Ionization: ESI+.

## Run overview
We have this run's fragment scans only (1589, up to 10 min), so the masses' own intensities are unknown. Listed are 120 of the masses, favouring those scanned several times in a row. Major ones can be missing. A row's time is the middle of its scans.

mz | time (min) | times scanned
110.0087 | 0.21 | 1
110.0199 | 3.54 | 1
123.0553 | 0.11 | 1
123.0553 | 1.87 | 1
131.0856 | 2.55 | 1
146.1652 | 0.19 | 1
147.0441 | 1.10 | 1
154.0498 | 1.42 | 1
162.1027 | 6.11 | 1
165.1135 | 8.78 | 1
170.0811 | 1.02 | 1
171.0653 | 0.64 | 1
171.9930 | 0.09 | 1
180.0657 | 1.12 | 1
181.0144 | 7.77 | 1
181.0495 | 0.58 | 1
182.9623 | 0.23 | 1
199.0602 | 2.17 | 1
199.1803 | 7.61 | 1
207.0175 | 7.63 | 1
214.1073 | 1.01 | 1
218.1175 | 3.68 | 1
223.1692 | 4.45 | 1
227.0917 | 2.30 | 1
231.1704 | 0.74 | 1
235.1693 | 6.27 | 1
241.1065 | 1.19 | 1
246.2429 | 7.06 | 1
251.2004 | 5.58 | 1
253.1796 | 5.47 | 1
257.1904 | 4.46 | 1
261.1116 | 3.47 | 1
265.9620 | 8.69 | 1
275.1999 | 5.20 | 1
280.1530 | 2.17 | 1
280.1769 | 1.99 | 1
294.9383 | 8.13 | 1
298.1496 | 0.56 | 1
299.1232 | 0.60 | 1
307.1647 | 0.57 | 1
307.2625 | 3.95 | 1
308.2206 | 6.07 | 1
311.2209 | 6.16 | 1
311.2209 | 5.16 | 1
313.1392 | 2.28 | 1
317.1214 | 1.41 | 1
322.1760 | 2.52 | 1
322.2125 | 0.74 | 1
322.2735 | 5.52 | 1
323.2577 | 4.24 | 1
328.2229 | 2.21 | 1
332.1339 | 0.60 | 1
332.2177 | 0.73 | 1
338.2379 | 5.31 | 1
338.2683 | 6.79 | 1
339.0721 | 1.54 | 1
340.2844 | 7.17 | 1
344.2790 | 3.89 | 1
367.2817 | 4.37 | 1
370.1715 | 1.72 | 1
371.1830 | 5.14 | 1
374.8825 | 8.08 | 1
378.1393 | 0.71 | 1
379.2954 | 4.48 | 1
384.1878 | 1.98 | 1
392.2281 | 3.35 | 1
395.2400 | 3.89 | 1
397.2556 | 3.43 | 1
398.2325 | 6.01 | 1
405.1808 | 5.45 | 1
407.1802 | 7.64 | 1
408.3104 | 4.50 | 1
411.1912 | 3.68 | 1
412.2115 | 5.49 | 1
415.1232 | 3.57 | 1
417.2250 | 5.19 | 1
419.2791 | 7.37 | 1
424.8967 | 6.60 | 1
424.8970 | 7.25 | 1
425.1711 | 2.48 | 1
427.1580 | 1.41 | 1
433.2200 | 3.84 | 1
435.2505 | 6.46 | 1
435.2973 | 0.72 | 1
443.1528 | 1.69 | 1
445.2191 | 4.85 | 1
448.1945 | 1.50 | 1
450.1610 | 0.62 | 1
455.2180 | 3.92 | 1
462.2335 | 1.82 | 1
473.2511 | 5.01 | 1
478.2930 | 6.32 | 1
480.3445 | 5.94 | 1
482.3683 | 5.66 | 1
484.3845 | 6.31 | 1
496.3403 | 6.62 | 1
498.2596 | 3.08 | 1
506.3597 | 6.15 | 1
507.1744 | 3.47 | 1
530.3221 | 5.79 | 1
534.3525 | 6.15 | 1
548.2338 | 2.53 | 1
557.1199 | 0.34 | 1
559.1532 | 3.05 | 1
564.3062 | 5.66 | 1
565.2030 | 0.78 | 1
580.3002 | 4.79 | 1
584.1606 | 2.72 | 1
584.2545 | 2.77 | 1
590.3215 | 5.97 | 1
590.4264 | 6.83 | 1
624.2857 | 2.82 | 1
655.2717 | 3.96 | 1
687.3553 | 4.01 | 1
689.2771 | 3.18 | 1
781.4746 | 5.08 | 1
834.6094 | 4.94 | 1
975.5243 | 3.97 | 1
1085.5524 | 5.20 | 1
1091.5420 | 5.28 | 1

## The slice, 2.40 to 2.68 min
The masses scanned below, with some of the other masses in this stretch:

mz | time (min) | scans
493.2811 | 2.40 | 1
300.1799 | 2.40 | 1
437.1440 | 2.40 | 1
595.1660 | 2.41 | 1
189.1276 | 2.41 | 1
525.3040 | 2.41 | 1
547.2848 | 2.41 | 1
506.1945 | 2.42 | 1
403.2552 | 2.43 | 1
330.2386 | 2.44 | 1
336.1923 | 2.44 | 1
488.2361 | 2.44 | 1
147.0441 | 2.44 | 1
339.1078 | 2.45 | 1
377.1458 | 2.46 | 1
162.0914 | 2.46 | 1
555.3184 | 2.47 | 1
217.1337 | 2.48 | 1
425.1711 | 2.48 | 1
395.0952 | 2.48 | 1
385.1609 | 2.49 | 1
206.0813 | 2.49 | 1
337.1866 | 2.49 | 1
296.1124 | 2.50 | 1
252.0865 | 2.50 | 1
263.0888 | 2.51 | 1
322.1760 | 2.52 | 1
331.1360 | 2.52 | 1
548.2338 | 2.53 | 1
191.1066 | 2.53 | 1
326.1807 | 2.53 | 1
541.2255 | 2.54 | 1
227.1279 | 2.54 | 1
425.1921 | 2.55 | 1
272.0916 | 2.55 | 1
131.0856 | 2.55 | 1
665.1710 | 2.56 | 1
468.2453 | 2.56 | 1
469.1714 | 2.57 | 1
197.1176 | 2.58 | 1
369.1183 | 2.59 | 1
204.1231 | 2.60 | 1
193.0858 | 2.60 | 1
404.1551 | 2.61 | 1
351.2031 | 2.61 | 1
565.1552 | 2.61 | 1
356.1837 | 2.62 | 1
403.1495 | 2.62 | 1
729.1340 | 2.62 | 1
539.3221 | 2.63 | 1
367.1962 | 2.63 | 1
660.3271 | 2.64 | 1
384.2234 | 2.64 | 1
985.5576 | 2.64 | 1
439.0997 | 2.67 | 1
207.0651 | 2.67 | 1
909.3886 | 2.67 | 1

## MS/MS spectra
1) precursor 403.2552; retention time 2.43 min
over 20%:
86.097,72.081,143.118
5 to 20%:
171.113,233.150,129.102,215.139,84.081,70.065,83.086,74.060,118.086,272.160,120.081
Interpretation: C18H35N4O6+; most likely C18H34N4O6 as [M+H]+. No structure assigned. Class: Polypeptides.
Peaks: 70.065 C4H8N+; 72.081 C4H10N+; 74.060 C3H8NO+; 83.086 C6H11+; 84.081 C5H10N+; 86.097 C5H12N+; 118.086 C5H12NO2+; 120.081 C8H10N+; 129.102 C6H13N2O+; 143.118 C7H15N2O+; 171.113 C8H15N2O2+; 215.139 C10H19N2O3+ (C8H16N2O3 lost); 233.150 C10H21N2O4+ (C8H14N2O2 lost); 272.160 C12H22N3O4+ (C6H13NO2 lost)

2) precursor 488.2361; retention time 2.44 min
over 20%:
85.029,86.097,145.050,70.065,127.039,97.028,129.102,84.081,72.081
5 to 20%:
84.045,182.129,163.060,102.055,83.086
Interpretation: Ion formula C19H38NO13+; adduct and structure open. Class: Fatty Acyls.
Peaks: 83.086 C6H11+; 85.029 C4H5O2+; 97.028 C5H5O2+; 127.039 C6H7O3+; 145.050 C6H9O4+; 163.060 C6H11O5+

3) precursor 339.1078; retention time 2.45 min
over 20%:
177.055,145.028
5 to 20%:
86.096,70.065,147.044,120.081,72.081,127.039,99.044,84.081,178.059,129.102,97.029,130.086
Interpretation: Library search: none. Formula candidates: C17H15N4O4+, score 0.13. Precursor loses C6H10O5 to 177.055. Small ions: 130.086 C6H12NO2+, 129.102 C6H13N2O+, 127.039 C6H7O3+, 120.081 C8H10N+, 99.044 C5H7O2+, 97.029 C5H5O2+, 86.096 C5H12N+, 84.081 C5H10N+, 72.081 C4H10N+, 70.065 C4H8N+. Possible markers: 120.081 (phenylalanine immonium), 86.096 (leucine or isoleucine immonium), 70.065 (proline immonium).

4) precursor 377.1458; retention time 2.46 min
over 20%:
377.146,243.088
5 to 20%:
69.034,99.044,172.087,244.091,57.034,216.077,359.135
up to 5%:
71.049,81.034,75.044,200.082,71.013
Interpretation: Putatively Riboflavin (C17H20N4O6, [M+H]+): Cc1cc2nc3c(O)nc(=O)nc-3n(CC(O)C(O)C(O)CO)c2cc1C. Belongs to Pteridines and derivatives.
Peaks: 57.034 C3H5O+; 69.034 C4H5O+; 71.013 C3H3O2+; 71.049 C4H7O+; 75.044 C3H7O2+; 81.034 C5H5O+; 99.044 C5H7O2+; 172.087 C10H10N3+; 200.082 C11H10N3O+ (C6H11NO5 lost); 216.077 C11H10N3O2+ (C6H11NO4 lost); 359.135 C17H19N4O5+ (H2O lost); 377.146 C17H21N4O6+ (precursor)

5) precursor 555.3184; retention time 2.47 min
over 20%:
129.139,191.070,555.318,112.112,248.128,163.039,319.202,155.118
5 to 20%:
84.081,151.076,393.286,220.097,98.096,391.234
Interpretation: C30H43N4O6+; most likely C30H42N4O6 as [M+H]+. No structure assigned.
Peaks: 84.081 C5H10N+; 98.096 C6H12N+; 112.112 C7H14N+; 129.139 C7H17N2+; 151.076 C9H11O2+; 155.118 C8H15N2O+; 163.039 C9H7O3+; 191.070 C11H11O3+; 220.097 C12H14NO3+; 248.128 C14H18NO3+; 319.202 C18H27N2O3+; 391.234 C20H31N4O4+ (C10H12O2 lost); 393.286 C21H37N4O3+ (C9H6O3 lost); 555.318 C30H43N4O6+ (precursor)

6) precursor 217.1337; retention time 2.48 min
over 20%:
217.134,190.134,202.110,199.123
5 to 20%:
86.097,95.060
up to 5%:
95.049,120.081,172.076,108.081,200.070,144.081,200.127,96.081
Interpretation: Best ion formula, uncertain: C13H17N2O+.
Peaks: 86.097 C5H12N+ (C8H5NO lost); 95.049 C6H7O+ (C7H10N2 lost); 95.060 C5H7N2+ (C8H10O lost); 96.081 C6H10N+ (C7H7NO lost); 108.081 C7H10N+ (C6H7NO lost); 120.081 C8H10N+ (C5H7NO lost); 144.081 C10H10N+ (C3H7NO lost); 172.076 C11H10NO+ (C2H7N lost); 199.123 C13H15N2+ (H2O lost); 202.110 C12H14N2O+•; 217.134 C13H17N2O+ (precursor)

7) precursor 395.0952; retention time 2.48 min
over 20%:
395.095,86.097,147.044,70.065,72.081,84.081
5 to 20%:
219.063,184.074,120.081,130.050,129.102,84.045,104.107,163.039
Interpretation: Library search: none. Formula candidates: C12H20N4O9P+, score 0.08. Precursor loses C6H8O6 to 219.063. Small ions: 130.050 C5H8NO3+, 120.081 C8H10N+, 104.107 C5H14NO+, 86.097 C5H12N+, 84.081 C5H10N+, 84.045 C4H6NO+, 72.081 C4H10N+, 70.065 C4H8N+. Possible markers: 120.081 (phenylalanine immonium), 104.107 (choline), 84.081 (lysine or pipecolate immonium).

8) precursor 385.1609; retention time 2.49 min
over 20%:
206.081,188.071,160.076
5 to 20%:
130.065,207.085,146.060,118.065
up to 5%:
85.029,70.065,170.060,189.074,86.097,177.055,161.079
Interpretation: C17H25N2O8+; most likely C17H21NO8 as [M+NH4]+. No structure assigned. Class: Indoles and derivatives.
Structure candidates for C17H21NO8 [M+NH4]+, most likely first: O=C(O)C(Cc1c[nH]c2ccccc12)OC1OC(CO)C(O)C(O)C1O (in silico) 12%; something else 88%
Peaks: 118.065 C8H8N+; 130.065 C9H8N+; 146.060 C9H8NO+; 160.076 C10H10NO+; 188.071 C11H10NO2+ (C6H15NO6 lost); 206.081 C11H12NO3+ (C6H13NO5 lost)

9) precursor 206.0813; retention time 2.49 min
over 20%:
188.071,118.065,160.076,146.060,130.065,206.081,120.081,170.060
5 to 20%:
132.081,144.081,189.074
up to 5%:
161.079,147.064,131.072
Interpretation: Indolelactic acid, C11H11NO3, [M+H]+, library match (level 2). SMILES c12ccccc1c(CC(O)C(=O)O)c[nH]2 Isomers are not excluded. Class: Organoheterocyclic compounds > Indoles and derivatives.
Peaks: 118.065 C8H8N+ from *c1c[nH]c2ccccc12; 130.065 C9H8N+ indolylmethyl (quinolinium); 132.081 C9H10N+ from *Cc1c[nH]c2ccccc12; 144.081 C10H10N+ (CH2O3 lost); 146.060 C9H8NO+ (C2H4O2 lost); 160.076 C10H10NO+ (CH2O2 lost); 170.060 C11H8NO+ (2 H2O lost); 188.071 C11H10NO2+ (H2O lost); 206.081 C11H12NO3+ (precursor)

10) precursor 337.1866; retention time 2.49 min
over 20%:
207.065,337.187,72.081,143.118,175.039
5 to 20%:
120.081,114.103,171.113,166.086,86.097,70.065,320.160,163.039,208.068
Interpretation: [M+H]+ of C16H24N4O4; probably Sinapoylagmatine, COc1cc(C=CC(=O)NCCCCN=C(N)N)cc(OC)c1O or a near isomer. Class: Cinnamic acids and derivatives.
Structure candidates for C16H24N4O4 [M+H]+, most likely first: Sinapoylagmatine, COc1cc(C=CC(=O)NCCCCN=C(N)N)cc(OC)c1O 32%; something else 68%
Peaks: 70.065 C4H8N+; 72.081 C4H10N+; 86.097 C5H12N+; 114.103 C5H12N3+; 120.081 C8H10N+; 143.118 C7H15N2O+ (C9H10N2O3 lost); 163.039 C9H7O3+ (C7H18N4O lost); 166.086 C9H12NO2+ (C7H13N3O2 lost); 171.113 C8H15N2O2+ (C8H10N2O2 lost); 175.039 C10H7O3+ (C6H18N4O lost); 207.065 C11H11O4+ (C5H14N4 lost); 320.160 C16H22N3O4+ (NH3 lost); 337.187 C16H25N4O4+ (precursor)

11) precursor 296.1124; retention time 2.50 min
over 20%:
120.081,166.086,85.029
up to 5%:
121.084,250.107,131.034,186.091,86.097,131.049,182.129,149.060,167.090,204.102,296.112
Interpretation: C14H18NO6+; most likely C14H17NO6 as [M+H]+. No structure assigned. Class: Carboxylic acids and derivatives.
Structure candidates for C14H17NO6 [M+H]+, most likely first: O=C(CCC(O)C(=O)O)NC(Cc1ccccc1)C(=O)O (in silico) 20%; 2-[[(1R)-1-carboxy-2-phenylethyl]amino]pentanedioic acid, O=C(O)CCC(NC(Cc1ccccc1)C(=O)O)C(=O)O 3%; something else 77%
Peaks: 85.029 C4H5O2+; 120.081 C8H10N+ (C6H8O6 lost); 166.086 C9H12NO2+ (C5H6O4 lost); 250.107 C13H16NO4+ (CH2O2 lost); 296.112 C14H18NO6+ (precursor)

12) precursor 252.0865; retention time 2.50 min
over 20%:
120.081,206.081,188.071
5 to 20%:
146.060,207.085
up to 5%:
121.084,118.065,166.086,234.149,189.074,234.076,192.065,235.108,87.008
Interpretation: [M+H]+ of C12H13NO5, probably n-carboxyacetyl-d-phenylalanine, O=C(O)CC(=O)NC(Cc1ccccc1)C(=O)O. Class: Carboxylic acids and derivatives.
Structure candidates for C12H13NO5 [M+H]+, most likely first: n-carboxyacetyl-d-phenylalanine, O=C(O)CC(=O)NC(Cc1ccccc1)C(=O)O 75%; something else 25%
Peaks: 118.065 C8H8N+ (C4H6O5 lost); 120.081 C8H10N+ phenylalanine immonium; 146.060 C9H8NO+ (C3H6O4 lost); 188.071 C11H10NO2+ (CH2O2 + H2O lost); 206.081 C11H12NO3+ (CH2O2 lost)

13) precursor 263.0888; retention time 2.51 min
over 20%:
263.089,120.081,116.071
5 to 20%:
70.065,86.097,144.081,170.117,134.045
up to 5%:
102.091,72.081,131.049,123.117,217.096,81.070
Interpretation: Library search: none. Formula candidates: C10H19N2O2S2+, score 0.14. Small ions: 144.081 C10H10N+, 123.117 C9H15+, 120.081 C8H10N+, 116.071 C5H10NO2+, 86.097 C5H12N+, 81.070 C6H9+, 72.081 C4H10N+, 70.065 C4H8N+. Possible markers: 120.081 (phenylalanine immonium), 86.097 (leucine or isoleucine immonium), 70.065 (proline immonium).

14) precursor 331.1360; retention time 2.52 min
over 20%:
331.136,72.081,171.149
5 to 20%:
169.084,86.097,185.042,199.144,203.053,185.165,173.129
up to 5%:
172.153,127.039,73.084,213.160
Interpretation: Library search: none. No formula scored well. Precursor loses C6H10O5 to 169.084. Small ions: 86.097 C5H12N+, 72.081 C4H10N+. Possible markers: 86.097 (leucine or isoleucine immonium).

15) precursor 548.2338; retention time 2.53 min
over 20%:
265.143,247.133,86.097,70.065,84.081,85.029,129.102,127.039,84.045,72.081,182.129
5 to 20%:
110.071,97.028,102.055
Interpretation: Ion formula C24H38NO13+; adduct and structure open.
Peaks: 85.029 C4H5O2+; 97.028 C5H5O2+; 127.039 C6H7O3+; 247.133 C15H19O3+; 265.143 C15H21O4+

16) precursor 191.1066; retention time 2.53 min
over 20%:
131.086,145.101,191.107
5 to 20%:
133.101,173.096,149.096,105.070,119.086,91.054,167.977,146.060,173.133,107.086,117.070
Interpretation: Ion formula C12H15O2+; adduct and structure open. May be an in-source fragment.
Peaks: 91.054 C7H7+ (C5H8O2 lost); 105.070 C8H9+ (C4H6O2 lost); 107.086 C8H11+ (C4H4O2 lost); 117.070 C9H9+ (C3H6O2 lost); 119.086 C9H11+ (C3H4O2 lost); 131.086 C10H11+ (C2H4O2 lost); 133.101 C10H13+ (C2H2O2 lost); 145.101 C11H13+ (CH2O2 lost); 149.096 C10H13O+ (C2H2O lost); 173.096 C12H13O+ (H2O lost); 191.107 C12H15O2+ (precursor)

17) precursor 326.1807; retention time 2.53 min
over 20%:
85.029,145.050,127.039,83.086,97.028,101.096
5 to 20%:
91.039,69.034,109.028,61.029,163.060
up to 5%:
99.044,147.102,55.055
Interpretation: C13H28NO8+; most likely C13H24O8 as [M+NH4]+. No structure assigned. Class: Fatty Acyls.
Peaks: 61.029 C2H5O2+; 69.034 C4H5O+; 83.086 C6H11+; 85.029 C4H5O2+; 91.039 C3H7O3+; 97.028 C5H5O2+; 99.044 C5H7O2+; 101.096 C6H13O+; 109.028 C6H5O2+; 127.039 C6H7O3+; 145.050 C6H9O4+; 147.102 C7H15O3+ (C6H13NO5 lost); 163.060 C6H11O5+ (C7H17NO3 lost)

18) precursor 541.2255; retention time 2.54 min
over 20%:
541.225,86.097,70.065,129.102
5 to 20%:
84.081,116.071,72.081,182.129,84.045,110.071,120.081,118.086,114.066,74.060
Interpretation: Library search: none. No formula scored well. Small ions: 120.081 C8H10N+, 118.086 C5H12NO2+, 116.071 C5H10NO2+, 114.066 C4H8N3O+, 110.071 C5H8N3+, 86.097 C5H12N+, 84.081 C5H10N+, 84.045 C4H6NO+, 74.060 C3H8NO+, 72.081 C4H10N+, 70.065 C4H8N+. Possible markers: 120.081 (phenylalanine immonium), 110.071 (histidine immonium), 86.097 (leucine or isoleucine immonium).

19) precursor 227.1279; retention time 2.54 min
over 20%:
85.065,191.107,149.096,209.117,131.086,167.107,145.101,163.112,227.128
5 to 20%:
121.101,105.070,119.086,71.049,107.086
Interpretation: Tentative: 12-hydroxyjasmonic acid (C12H18O4, [M+H]+), C(C(=O)O)C1CCC(=O)C1CC=CCCO, or a close isomer. (Lipids and lipid-like molecules / Fatty Acyls).
Peaks: 71.049 C4H7O+ (C8H12O3 lost); 85.065 C5H9O+ (C7H10O3 lost); 105.070 C8H9+ (C4H10O4 lost); 119.086 C9H11+ (C3H8O4 lost); 131.086 C10H11+; 145.101 C11H13+; 149.096 C10H13O+ (C2H6O3 lost); 163.112 C11H15O+ (CH2O2 + H2O lost); 167.107 C10H15O2+ (C2H4O2 lost); 191.107 C12H15O2+ (2 H2O lost); 209.117 C12H17O3+ (H2O lost); 227.128 C12H19O4+ (precursor)

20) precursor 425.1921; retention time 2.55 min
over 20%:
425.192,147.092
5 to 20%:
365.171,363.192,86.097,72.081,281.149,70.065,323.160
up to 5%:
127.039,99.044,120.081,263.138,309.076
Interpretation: Best ion formula, uncertain: C20H29N2O8+.
Peaks: 70.065 C4H8N+; 72.081 C4H10N+; 86.097 C5H12N+; 99.044 C5H7O2+; 120.081 C8H10N+; 127.039 C6H7O3+; 147.092 C9H11N2+; 263.138 C14H19N2O3+ (C6H10O5 lost); 281.149 C14H21N2O4+ (C6H8O4 lost); 323.160 C16H23N2O5+ (C4H6O3 lost); 363.192 C19H27N2O5+ (CH2O3 lost); 365.171 C18H25N2O6+ (C2H4O2 lost); 425.192 C20H29N2O8+ (precursor)

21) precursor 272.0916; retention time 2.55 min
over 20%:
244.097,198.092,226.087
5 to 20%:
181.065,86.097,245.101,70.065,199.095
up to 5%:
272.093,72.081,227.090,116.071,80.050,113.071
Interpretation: Ion formula C15H14NO4+; adduct and structure open. Class: Carboxylic acids and derivatives.
Structure candidates for C15H13NO4 [M+H]+, most likely first: O=Cc1ccc2n1C(Cc1ccc(O)cc1)C(=O)OC2 12%; something else 88%
Peaks: 70.065 C4H8N+; 181.065 C13H9O+ (C2H5NO3 lost); 198.092 C13H12NO+ (C2H2O3 lost); 226.087 C14H12NO2+ (CH2O2 lost); 244.097 C14H14NO3+ (CO lost); 272.093 C15H14NO4+ (precursor)

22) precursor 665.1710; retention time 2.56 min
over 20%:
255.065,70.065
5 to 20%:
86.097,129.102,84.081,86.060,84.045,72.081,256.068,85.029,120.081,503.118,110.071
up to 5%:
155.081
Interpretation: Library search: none. No formula scored well. Small ions: 129.102 C6H13N2O+, 120.081 C8H10N+, 86.097 C5H12N+, 86.060 C4H8NO+, 85.029 C4H5O2+, 84.081 C5H10N+, 84.045 C4H6NO+, 72.081 C4H10N+, 70.065 C4H8N+. Possible markers: 70.065 (proline immonium).

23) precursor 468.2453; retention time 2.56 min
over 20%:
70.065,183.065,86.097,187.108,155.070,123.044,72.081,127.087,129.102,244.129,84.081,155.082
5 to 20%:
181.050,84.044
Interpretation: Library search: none. Formula candidates: C21H34N5O7+, score 0.18. Small ions: 155.082 C7H11N2O2+, 155.070 C8H11O3+, 123.044 C7H7O2+, 86.097 C5H12N+, 84.081 C5H10N+, 84.044 C4H6NO+, 72.081 C4H10N+, 70.065 C4H8N+. Possible markers: 86.097 (leucine or isoleucine immonium), 84.081 (lysine or pipecolate immonium), 70.065 (proline immonium).

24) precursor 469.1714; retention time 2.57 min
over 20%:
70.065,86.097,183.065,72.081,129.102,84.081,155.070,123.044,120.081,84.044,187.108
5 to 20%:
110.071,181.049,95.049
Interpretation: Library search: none. Formula candidates: C23H25N4O7+, score 0.14. Small ions: 155.070 C8H11O3+, 120.081 C8H10N+, 86.097 C5H12N+, 84.081 C5H10N+, 84.044 C4H6NO+, 72.081 C4H10N+, 70.065 C4H8N+. Possible markers: 120.081 (phenylalanine immonium), 86.097 (leucine or isoleucine immonium), 84.081 (lysine or pipecolate immonium).

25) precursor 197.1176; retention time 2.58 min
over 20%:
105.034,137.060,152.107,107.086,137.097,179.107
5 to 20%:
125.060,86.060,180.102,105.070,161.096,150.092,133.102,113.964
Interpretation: Ion formula C11H17O3+; adduct and structure open.
Structure candidates for C11H16O3 [M+H]+, most likely first: Loliolide, CC1(C)CC(O)CC2(C)OC(=O)C=C12 26%; Pregaliellalactone F, CCCC1=CC(CC(=O)CC)OC1=O 4%; something else 70%
Peaks: 105.034 C7H5O+; 105.070 C8H9+ (C3H8O3 lost); 107.086 C8H11+ (C3H6O3 lost); 125.060 C7H9O2+ (C4H8O lost); 133.102 C10H13+ (CH2O2 + H2O lost); 137.060 C8H9O2+ (C3H8O lost); 137.097 C9H13O+ (C2H4O2 lost); 161.096 C11H13O+ (2 H2O lost); 179.107 C11H15O2+ (H2O lost)

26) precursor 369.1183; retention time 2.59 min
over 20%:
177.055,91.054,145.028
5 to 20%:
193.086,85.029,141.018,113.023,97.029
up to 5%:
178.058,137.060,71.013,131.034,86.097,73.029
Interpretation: C17H21O9+; most likely C17H20O9 as [M+H]+. No structure assigned.
Structure candidates for C17H20O9 [M+H]+, most likely first: 3-O-Feruloylquinic acid, COc1cc(C=CC(=O)OC2CC(O)(C(=O)O)CC(O)C2O)ccc1O 5%; 4-Feruloylquinic acid, COc1cc(C=CC(=O)OC2C(O)CC(O)(C(=O)O)CC2O)ccc1O 5%; something else 90%
Peaks: 85.029 C4H5O2+; 91.054 C7H7+; 97.029 C5H5O2+; 113.023 C5H5O3+; 137.060 C8H9O2+; 141.018 C6H5O4+; 145.028 C9H5O2+; 177.055 C10H9O3+ (C7H12O6 lost); 193.086 C11H13O3+ (C6H8O6 lost)

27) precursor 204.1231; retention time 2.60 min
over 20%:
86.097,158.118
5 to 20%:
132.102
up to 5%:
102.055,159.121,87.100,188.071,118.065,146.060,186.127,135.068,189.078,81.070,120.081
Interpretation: Ion formula C9H18NO4+; adduct and structure open. Class: Carboxylic acids and derivatives.
Peaks: 86.097 C5H12N+ (C4H6O4 lost); 132.102 C6H14NO2+ (C3H4O2 lost); 158.118 C8H16NO2+ (CH2O2 lost)

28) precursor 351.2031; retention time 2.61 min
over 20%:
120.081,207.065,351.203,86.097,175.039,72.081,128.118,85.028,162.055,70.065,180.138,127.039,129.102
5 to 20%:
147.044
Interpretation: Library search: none. Formula candidates: C17H27N4O4+, score 0.85. If right, neutral C17H26N4O4, [M+H]+. If C17H27N4O4+: fragments: 207.065 C11H11O4+, 180.138 C11H18NO+, 175.039 C10H7O3+, 162.055 C9H8NO2+, 147.044 C9H7O2+, 129.102 C6H13N2O+, 128.118 C6H14N3+, 127.039 C6H7O3+, 120.081 C8H10N+, 86.097 C5H12N+, 85.028 C4H5O2+, 72.081 C4H10N+, 70.065 C4H8N+.

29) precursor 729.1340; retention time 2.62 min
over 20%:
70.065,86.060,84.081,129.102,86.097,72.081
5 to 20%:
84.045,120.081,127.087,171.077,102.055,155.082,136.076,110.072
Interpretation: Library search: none. No formula scored well. Small ions: 155.082 C7H11N2O2+, 129.102 C6H13N2O+, 120.081 C8H10N+, 102.055 C4H8NO2+, 86.097 C5H12N+, 86.060 C4H8NO+, 84.081 C5H10N+, 84.045 C4H6NO+, 72.081 C4H10N+, 70.065 C4H8N+. Possible markers: 120.081 (phenylalanine immonium), 86.097 (leucine or isoleucine immonium), 84.081 (lysine or pipecolate immonium).

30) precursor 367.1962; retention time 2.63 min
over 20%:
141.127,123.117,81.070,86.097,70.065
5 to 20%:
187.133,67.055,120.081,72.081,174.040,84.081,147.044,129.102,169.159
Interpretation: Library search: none. No formula scored well. Precursor loses C6H12O6 to 187.133. Small ions: 169.159 C11H21O+, 129.102 C6H13N2O+, 123.117 C9H15+, 120.081 C8H10N+, 86.097 C5H12N+, 84.081 C5H10N+, 81.070 C6H9+, 72.081 C4H10N+, 70.065 C4H8N+, 67.055 C5H7+. Possible markers: 86.097 (leucine or isoleucine immonium), 70.065 (proline immonium).

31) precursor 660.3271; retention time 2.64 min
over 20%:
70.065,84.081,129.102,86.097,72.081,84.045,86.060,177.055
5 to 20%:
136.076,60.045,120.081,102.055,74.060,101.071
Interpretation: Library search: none. No formula scored well. Small ions: 136.076 C8H10NO+, 120.081 C8H10N+, 102.055 C4H8NO2+, 101.071 C4H9N2O+, 86.097 C5H12N+, 86.060 C4H8NO+, 84.081 C5H10N+, 84.045 C4H6NO+, 74.060 C3H8NO+, 72.081 C4H10N+, 70.065 C4H8N+, 60.045 C2H6NO+. Possible markers: 136.076 (tyrosine immonium), 120.081 (phenylalanine immonium), 86.097 (leucine or isoleucine immonium).

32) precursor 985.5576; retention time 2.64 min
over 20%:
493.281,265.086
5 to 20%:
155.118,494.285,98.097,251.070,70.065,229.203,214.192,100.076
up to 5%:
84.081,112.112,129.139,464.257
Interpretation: Best ion formula, uncertain: C56H73N8O8+.
Peaks: 70.065 C4H8N+; 84.081 C5H10N+; 98.097 C6H12N+; 100.076 C5H10NO+; 112.112 C7H14N+; 129.139 C7H17N2+; 155.118 C8H15N2O+; 214.192 C11H24N3O+; 229.203 C11H25N4O+; 251.070 C16H11O3+

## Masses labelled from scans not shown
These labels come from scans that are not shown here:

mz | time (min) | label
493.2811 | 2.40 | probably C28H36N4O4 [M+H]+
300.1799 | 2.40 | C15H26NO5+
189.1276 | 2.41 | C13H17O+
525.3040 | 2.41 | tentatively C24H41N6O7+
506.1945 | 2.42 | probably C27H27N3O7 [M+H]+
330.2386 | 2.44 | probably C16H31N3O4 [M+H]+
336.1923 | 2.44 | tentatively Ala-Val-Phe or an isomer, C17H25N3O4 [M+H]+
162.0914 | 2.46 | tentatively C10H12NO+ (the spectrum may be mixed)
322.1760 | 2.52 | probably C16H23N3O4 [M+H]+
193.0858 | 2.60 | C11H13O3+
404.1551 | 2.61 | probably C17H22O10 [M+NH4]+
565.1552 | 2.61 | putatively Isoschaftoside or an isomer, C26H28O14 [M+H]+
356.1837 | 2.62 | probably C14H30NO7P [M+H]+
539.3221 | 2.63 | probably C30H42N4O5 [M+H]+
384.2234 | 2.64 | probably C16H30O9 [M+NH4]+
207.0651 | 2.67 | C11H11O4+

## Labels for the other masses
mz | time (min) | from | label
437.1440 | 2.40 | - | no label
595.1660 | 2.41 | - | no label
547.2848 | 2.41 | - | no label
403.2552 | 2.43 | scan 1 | probably C18H34N4O6 [M+H]+
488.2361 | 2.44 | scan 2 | C19H38NO13+
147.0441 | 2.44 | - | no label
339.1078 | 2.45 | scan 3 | no label
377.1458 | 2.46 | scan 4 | putatively Riboflavin, C17H20N4O6 [M+H]+
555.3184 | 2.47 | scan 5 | probably C30H42N4O6 [M+H]+
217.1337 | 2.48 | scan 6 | tentatively C13H17N2O+
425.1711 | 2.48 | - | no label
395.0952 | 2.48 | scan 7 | no label
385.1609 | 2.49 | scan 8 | probably C17H21NO8 [M+NH4]+
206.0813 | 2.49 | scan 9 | putatively Indolelactic acid, C11H11NO3 [M+H]+
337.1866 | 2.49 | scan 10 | likely Sinapoylagmatine or an isomer, C16H24N4O4 [M+H]+
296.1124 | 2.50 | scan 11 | probably C14H17NO6 [M+H]+
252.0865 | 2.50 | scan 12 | likely n-carboxyacetyl-d-phenylalanine, C12H13NO5 [M+H]+
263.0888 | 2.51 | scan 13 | no label
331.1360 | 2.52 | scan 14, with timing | probably [M+Na]+ of the molecule that gives 326.1807 (C13H24O8)
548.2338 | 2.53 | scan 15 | C24H38NO13+
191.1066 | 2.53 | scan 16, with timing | probably [M+H-2H2O]+ of the molecule that gives 227.1279 (tentatively 12-hydroxyjasmonic acid or an isomer)
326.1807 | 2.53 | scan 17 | probably C13H24O8 [M+NH4]+
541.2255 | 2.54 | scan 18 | no label
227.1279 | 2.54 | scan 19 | tentatively 12-hydroxyjasmonic acid or an isomer, C12H18O4 [M+H]+
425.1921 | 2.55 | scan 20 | tentatively C20H29N2O8+
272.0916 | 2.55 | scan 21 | C15H14NO4+
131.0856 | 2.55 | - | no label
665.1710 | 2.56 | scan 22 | no label
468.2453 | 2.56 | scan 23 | no label
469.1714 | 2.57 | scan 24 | no label
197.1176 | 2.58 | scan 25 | C11H17O3+
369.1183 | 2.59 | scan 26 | probably C17H20O9 [M+H]+
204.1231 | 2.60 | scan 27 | C9H18NO4+
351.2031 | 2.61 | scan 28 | no label
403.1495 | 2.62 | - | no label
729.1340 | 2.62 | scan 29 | no label
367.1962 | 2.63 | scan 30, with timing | probably [M+H]+ of the molecule that gives 384.2234 (C16H30O9)
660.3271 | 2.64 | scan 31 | no label
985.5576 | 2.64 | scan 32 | tentatively C56H73N8O8+
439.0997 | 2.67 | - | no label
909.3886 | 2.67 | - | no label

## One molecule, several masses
- At 2.53 min, 2 masses probably come from one molecule, C13H24O8: 326.1807 [M+NH4]+ and 331.1360 [M+Na]+.
- At 2.54 min, 2 masses probably come from one molecule, tentatively 12-hydroxyjasmonic acid or an isomer (C12H18O4): 227.1279 [M+H]+ and 191.1066 [M+H-2H2O]+.
- At 2.64 min, 2 masses probably come from one molecule, C16H30O9: 384.2234 [M+NH4]+ and 367.1962 [M+H]+.